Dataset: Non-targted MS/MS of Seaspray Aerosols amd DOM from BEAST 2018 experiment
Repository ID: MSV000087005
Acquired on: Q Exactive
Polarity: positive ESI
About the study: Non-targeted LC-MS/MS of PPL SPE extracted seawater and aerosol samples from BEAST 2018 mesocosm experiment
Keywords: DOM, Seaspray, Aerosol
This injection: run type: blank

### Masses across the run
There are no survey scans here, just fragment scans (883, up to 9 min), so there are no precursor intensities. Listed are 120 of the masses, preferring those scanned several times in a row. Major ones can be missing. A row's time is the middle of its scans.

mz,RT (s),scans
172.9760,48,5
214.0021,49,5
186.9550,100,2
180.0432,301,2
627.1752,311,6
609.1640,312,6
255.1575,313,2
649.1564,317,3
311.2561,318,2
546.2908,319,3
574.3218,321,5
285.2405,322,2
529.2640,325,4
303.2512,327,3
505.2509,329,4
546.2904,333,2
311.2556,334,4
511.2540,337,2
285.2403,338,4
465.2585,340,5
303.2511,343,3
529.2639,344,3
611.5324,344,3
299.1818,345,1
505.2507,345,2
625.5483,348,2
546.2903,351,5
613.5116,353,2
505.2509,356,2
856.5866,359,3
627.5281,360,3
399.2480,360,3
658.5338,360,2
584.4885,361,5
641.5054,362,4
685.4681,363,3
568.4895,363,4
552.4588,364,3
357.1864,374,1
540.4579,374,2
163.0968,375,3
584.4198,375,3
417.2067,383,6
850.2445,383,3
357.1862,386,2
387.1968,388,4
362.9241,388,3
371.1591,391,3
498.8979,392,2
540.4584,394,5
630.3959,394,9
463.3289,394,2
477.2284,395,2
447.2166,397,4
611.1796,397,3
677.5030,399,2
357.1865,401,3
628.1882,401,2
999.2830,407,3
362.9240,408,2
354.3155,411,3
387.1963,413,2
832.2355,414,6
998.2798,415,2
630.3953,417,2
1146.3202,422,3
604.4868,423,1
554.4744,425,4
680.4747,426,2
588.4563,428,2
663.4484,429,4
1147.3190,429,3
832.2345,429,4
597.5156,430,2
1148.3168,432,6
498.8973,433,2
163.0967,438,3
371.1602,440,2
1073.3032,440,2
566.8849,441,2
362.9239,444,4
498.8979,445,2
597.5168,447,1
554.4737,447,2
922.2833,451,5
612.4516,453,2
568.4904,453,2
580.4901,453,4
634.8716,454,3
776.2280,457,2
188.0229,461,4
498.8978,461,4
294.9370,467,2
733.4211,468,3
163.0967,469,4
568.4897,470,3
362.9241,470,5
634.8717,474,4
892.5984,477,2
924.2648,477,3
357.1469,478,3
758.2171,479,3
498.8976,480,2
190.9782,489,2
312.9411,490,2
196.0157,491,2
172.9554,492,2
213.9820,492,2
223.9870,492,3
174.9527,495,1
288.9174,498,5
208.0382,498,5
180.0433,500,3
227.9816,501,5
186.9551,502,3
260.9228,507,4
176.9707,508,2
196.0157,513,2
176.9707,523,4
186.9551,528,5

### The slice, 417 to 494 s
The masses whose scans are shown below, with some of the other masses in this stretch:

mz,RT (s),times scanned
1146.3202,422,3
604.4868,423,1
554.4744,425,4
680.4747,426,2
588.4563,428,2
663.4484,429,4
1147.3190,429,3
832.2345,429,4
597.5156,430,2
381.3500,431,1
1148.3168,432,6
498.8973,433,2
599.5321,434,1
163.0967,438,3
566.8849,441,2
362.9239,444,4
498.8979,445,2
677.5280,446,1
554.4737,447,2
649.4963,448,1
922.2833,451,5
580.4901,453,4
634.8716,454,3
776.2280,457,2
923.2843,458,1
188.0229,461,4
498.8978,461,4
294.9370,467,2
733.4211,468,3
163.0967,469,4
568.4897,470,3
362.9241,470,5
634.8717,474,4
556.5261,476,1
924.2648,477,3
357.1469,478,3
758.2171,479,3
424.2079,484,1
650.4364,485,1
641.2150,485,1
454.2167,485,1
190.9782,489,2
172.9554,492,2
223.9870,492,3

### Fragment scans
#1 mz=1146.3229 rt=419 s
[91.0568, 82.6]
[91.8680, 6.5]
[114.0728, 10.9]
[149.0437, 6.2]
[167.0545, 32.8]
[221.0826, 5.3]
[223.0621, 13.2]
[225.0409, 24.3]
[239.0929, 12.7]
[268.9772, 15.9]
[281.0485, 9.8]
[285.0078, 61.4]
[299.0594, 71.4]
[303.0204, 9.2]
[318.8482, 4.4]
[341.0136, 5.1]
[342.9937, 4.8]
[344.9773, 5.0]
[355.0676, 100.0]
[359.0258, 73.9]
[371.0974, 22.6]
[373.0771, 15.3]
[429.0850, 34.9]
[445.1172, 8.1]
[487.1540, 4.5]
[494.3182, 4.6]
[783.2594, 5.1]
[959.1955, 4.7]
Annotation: Likely siloxane background ion.

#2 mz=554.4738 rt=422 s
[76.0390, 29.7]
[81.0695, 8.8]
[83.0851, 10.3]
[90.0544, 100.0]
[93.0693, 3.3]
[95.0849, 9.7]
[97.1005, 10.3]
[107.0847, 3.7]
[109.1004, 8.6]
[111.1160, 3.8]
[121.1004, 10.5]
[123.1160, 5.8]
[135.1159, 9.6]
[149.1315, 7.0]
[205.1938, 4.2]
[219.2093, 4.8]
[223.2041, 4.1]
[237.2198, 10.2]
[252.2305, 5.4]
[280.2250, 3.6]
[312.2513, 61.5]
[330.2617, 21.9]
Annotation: C33H64NO5+; most likely C33H63NO5 as [M+H]+. No structure assigned.
Possible structures for C33H63NO5 [M+H]+ (probability):
- Topostin B-553, CCCCCCCCCCCCCC(CC(=O)NCC(=O)O)OC(=O)CCCCCCCCCCCC(C)C (10%)
- CC(C)CCCCCCCCCCCC(=O)OC(CCCCCCCCCCC(C)C)CC(=O)NCC(=O)O (5%)
- none of these (85%)
Peaks:
- 330.2617 C18H36NO4+
- 312.2513 C18H34NO3+
- 252.2305 C16H30NO+
- 237.2198 C16H29O+
- 223.2041 C15H27O+
- 219.2093 C16H27+
- 205.1938 C15H25+
- 149.1315 C11H17+
- 135.1159 C10H15+
- 123.1160 C9H15+
- 121.1004 C9H13+
- 109.1004 C8H13+
- 97.1005 C7H13+
- 95.0849 C7H11+
- 90.0544 C3H8NO2+
- 83.0851 C6H11+
- 81.0695 C6H9+
- 76.0390 C2H6NO2+

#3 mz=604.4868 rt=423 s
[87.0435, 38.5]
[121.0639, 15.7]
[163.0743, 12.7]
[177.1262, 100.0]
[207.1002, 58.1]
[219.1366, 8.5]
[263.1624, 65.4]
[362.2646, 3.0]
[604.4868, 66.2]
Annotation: Candidate ion formulas, none certain: C37H66NO5+, score 0.20.

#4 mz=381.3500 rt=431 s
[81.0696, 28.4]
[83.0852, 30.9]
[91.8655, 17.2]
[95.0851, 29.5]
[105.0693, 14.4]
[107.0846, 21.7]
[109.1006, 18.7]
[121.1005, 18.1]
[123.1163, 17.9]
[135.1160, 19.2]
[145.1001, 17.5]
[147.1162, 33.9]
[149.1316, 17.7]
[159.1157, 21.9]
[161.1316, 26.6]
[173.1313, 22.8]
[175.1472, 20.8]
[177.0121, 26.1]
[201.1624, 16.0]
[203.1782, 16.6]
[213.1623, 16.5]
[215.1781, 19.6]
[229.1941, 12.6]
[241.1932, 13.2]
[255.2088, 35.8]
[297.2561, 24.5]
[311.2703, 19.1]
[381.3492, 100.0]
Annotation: Composition C28H45+; not identified further. Class: Steroids and steroid derivatives.
Possible structures for C28H46O [M+H-H2O]+ (probability):
- 24-Methylenecholesterol, C=C(CCC(C)C1CCC2C3CC=C4CC(O)CCC4(C)C3CCC12C)C(C)C (12%)
- none of these (88%)
Peaks:
- 381.3492 C28H45+ (precursor)
- 311.2703 C23H35+ (loss of C5H10)
- 297.2561 C22H33+ (loss of C6H12)
- 255.2088 C19H27+
- 241.1932 C18H25+
- 229.1941 C17H25+
- 215.1781 C16H23+
- 213.1623 C16H21+
- 203.1782 C15H23+
- 201.1624 C15H21+
- 175.1472 C13H19+
- 173.1313 C13H17+
- 161.1316 C12H17+
- 159.1157 C12H15+
- 149.1316 C11H17+
- 147.1162 C11H15+
- 145.1001 C11H13+
- 135.1160 C10H15+
- 123.1163 C9H15+
- 121.1005 C9H13+
- 109.1006 C8H13+
- 107.0846 C8H11+
- 105.0693 C8H9+
- 95.0851 C7H11+
- 83.0852 C6H11+
- 81.0696 C6H9+

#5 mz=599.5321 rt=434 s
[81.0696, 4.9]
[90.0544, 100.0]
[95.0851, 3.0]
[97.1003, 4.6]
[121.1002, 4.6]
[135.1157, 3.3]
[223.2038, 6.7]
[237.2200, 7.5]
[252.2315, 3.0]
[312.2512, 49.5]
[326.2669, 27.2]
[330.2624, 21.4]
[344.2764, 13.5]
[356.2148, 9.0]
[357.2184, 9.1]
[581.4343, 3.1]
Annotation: Tentatively 2-(8-octadecanoyloxypentadecanoylamino)acetic acid, CCCCCCCCCCCCCCCCCC(=O)OC(CCCCCCC)CCCCCCC(=O)NCC(=O)O or a related isomer (C35H67NO5, [M+NH4]+). Class: Carboxylic acids and derivatives.
Peaks:
- 344.2764 C19H38NO4+
- 330.2624 C18H36NO4+
- 326.2669 C19H36NO3+
- 312.2512 C18H34NO3+
- 237.2200 C16H29O+
- 223.2038 C15H27O+
- 121.1002 C9H13+
- 97.1003 C7H13+
- 90.0544 C3H8NO2+
- 81.0696 C6H9+

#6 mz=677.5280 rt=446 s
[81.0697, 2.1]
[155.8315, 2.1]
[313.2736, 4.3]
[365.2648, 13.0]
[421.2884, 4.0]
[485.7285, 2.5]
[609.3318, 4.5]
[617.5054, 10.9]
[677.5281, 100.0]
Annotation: Neutral losses: C2H4O2 to 617.5054.

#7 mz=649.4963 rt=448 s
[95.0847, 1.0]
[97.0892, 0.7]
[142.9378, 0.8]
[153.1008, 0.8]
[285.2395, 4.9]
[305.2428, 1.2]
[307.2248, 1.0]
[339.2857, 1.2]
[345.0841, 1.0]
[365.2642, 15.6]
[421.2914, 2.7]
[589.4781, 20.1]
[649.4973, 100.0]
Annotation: Candidate ion formulas, none certain: C34H69N2O9+, score 0.43.

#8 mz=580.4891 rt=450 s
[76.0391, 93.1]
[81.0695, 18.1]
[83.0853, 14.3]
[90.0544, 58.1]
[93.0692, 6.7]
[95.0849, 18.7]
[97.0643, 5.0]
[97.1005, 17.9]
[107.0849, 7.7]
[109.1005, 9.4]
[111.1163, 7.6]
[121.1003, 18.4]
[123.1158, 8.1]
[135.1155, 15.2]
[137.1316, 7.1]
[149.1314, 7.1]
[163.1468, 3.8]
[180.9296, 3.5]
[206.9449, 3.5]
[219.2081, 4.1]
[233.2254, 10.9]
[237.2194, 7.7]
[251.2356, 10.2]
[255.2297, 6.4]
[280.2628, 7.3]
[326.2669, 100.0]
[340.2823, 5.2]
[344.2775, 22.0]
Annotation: Tentatively 2-[9-[(Z)-hexadec-9-enoyl]oxyheptadecanoylamino]acetic acid, CCCCCCC=CCCCCCCCC(=O)OC(CCCCCCCC)CCCCCCCC(=O)NCC(=O)O or a related isomer (C35H65NO5, [M+H]+). Class: Carboxylic acids and derivatives.
Peaks:
- 344.2775 C19H38NO4+
- 340.2823 C20H38NO3+
- 326.2669 C19H36NO3+
- 280.2628 C18H34NO+
- 255.2297 C16H31O2+
- 251.2356 C17H31O+
- 237.2194 C16H29O+
- 233.2254 C17H29+
- 219.2081 C16H27+
- 149.1314 C11H17+
- 137.1316 C10H17+
- 135.1155 C10H15+
- 123.1158 C9H15+
- 121.1003 C9H13+
- 111.1163 C8H15+
- 109.1005 C8H13+
- 107.0849 C8H11+
- 97.1005 C7H13+
- 97.0643 C6H9O+
- 95.0849 C7H11+
- 93.0692 C7H9+
- 90.0544 C3H8NO2+
- 83.0853 C6H11+
- 81.0695 C6H9+
- 76.0391 C2H6NO2+

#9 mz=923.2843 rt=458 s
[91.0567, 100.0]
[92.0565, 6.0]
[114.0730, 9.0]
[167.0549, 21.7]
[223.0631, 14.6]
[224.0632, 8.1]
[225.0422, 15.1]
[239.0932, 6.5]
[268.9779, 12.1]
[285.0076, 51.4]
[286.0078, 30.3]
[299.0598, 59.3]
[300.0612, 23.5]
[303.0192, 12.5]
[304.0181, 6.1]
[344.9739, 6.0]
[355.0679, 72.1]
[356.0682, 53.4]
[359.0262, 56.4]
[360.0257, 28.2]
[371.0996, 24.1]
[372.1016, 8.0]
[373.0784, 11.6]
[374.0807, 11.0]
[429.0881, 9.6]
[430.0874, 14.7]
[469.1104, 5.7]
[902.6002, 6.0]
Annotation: Likely siloxane background ion.

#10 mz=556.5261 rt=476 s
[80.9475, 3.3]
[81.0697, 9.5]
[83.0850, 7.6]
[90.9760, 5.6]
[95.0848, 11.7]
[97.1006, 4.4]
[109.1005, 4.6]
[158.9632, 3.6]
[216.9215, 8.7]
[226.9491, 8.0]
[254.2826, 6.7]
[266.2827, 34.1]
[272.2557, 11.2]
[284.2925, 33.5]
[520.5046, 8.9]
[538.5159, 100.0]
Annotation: Likely the lipid Cer 34:0;O3 (C34H69NO4, [M+H]+).
Peaks:
- 538.5159 C34H68NO3+ (loss of H2O)
- 520.5046 C34H66NO2+ (loss of 2 H2O)
- 284.2925 C18H38NO+
- 272.2557 C16H34NO2+
- 266.2827 C18H36N+
- 254.2826 C17H36N+
- 109.1005 C8H13+
- 97.1006 C7H13+
- 95.0848 C7H11+
- 83.0850 C6H11+
- 81.0697 C6H9+

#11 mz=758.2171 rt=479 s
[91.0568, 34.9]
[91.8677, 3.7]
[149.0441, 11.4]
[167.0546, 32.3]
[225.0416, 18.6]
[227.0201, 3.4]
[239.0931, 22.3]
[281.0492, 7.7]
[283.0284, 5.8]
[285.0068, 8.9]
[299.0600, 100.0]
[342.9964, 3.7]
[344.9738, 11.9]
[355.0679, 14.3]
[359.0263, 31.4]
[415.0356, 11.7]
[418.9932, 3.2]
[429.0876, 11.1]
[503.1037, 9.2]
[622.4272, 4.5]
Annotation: Likely siloxane background ion.

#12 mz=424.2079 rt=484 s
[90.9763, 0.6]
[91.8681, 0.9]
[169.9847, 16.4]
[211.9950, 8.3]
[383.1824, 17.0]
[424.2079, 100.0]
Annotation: Candidate ion formulas, none certain: C18H35NO8P+, score 0.08.

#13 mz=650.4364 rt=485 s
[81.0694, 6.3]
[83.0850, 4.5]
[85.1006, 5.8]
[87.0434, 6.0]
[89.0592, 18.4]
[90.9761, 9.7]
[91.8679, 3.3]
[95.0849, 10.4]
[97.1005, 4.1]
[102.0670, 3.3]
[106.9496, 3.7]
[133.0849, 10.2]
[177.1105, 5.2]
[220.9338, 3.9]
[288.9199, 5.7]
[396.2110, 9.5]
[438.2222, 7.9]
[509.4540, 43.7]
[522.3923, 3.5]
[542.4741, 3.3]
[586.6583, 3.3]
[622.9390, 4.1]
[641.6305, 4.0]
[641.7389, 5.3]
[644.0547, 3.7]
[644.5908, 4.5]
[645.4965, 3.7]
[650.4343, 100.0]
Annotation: Candidate ion formulas, none certain: C33H65NO9P+, score 0.29.

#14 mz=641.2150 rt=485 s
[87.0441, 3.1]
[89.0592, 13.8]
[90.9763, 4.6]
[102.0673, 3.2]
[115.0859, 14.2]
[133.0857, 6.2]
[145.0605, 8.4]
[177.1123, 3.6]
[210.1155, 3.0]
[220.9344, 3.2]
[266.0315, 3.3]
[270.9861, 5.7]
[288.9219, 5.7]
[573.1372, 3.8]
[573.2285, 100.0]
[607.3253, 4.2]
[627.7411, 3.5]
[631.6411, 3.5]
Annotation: Unassigned.

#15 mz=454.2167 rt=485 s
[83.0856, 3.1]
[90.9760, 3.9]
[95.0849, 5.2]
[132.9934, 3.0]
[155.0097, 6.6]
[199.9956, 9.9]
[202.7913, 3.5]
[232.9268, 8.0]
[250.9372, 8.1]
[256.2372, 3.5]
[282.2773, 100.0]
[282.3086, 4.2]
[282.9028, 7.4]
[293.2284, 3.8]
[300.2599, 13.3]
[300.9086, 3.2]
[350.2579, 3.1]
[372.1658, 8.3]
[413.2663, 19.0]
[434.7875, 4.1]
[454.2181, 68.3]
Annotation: Candidate ion formulas, none certain: C19H37NO9P+, score 0.10.

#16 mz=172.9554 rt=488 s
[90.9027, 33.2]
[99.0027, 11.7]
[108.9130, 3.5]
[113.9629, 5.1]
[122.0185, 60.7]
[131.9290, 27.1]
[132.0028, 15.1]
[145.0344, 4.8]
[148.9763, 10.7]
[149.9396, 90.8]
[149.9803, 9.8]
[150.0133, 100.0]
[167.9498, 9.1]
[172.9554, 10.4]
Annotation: Likely inorganic or metal-containing ion. This scan alone may not settle the call.

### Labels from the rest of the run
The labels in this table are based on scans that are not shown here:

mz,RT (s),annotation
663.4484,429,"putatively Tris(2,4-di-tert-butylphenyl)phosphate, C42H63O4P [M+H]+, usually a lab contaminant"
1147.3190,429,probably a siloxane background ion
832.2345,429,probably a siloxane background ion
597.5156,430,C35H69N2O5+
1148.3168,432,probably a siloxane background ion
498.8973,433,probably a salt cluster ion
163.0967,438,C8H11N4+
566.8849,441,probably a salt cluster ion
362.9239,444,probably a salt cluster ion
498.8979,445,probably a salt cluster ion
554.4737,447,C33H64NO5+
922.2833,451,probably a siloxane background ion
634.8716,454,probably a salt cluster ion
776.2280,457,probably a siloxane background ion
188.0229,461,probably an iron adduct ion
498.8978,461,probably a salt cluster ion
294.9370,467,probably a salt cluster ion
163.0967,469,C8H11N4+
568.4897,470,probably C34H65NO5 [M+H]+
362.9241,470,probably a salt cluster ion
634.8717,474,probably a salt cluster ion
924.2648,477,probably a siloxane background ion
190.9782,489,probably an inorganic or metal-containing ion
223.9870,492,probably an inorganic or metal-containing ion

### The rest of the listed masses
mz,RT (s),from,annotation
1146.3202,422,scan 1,probably a siloxane background ion
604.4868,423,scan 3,no label
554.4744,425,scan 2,probably C33H63NO5 [M+H]+
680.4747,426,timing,"probably [M+NH4]+ of the molecule that gives 663.4484 (putatively Tris(2,4-di-tert-butylphenyl)phosphate), usually a lab contaminant"
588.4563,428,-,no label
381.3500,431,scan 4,C28H45+
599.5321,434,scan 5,"tentatively 2-(8-octadecanoyloxypentadecanoylamino)acetic acid or an isomer, C35H67NO5 [M+NH4]+"
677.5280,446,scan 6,no label
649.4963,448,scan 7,no label
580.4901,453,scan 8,"tentatively 2-[9-[(Z)-hexadec-9-enoyl]oxyheptadecanoylamino]acetic acid or an isomer, C35H65NO5 [M+H]+"
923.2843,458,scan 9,probably a siloxane background ion
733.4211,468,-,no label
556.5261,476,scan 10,"likely Cer 34:0;O3, C34H69NO4 [M+H]+"
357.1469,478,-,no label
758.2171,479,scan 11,probably a siloxane background ion
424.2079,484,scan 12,no label
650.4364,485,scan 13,no label
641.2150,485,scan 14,no label
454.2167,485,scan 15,no label
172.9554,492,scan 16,probably an inorganic or metal-containing ion

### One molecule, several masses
- At 429 s, 2 masses probably come from one molecule, putatively Tris(2,4-di-tert-butylphenyl)phosphate (C42H63O4P), usually a lab contaminant: 663.4484 [M+H]+ and 680.4747 [M+NH4]+.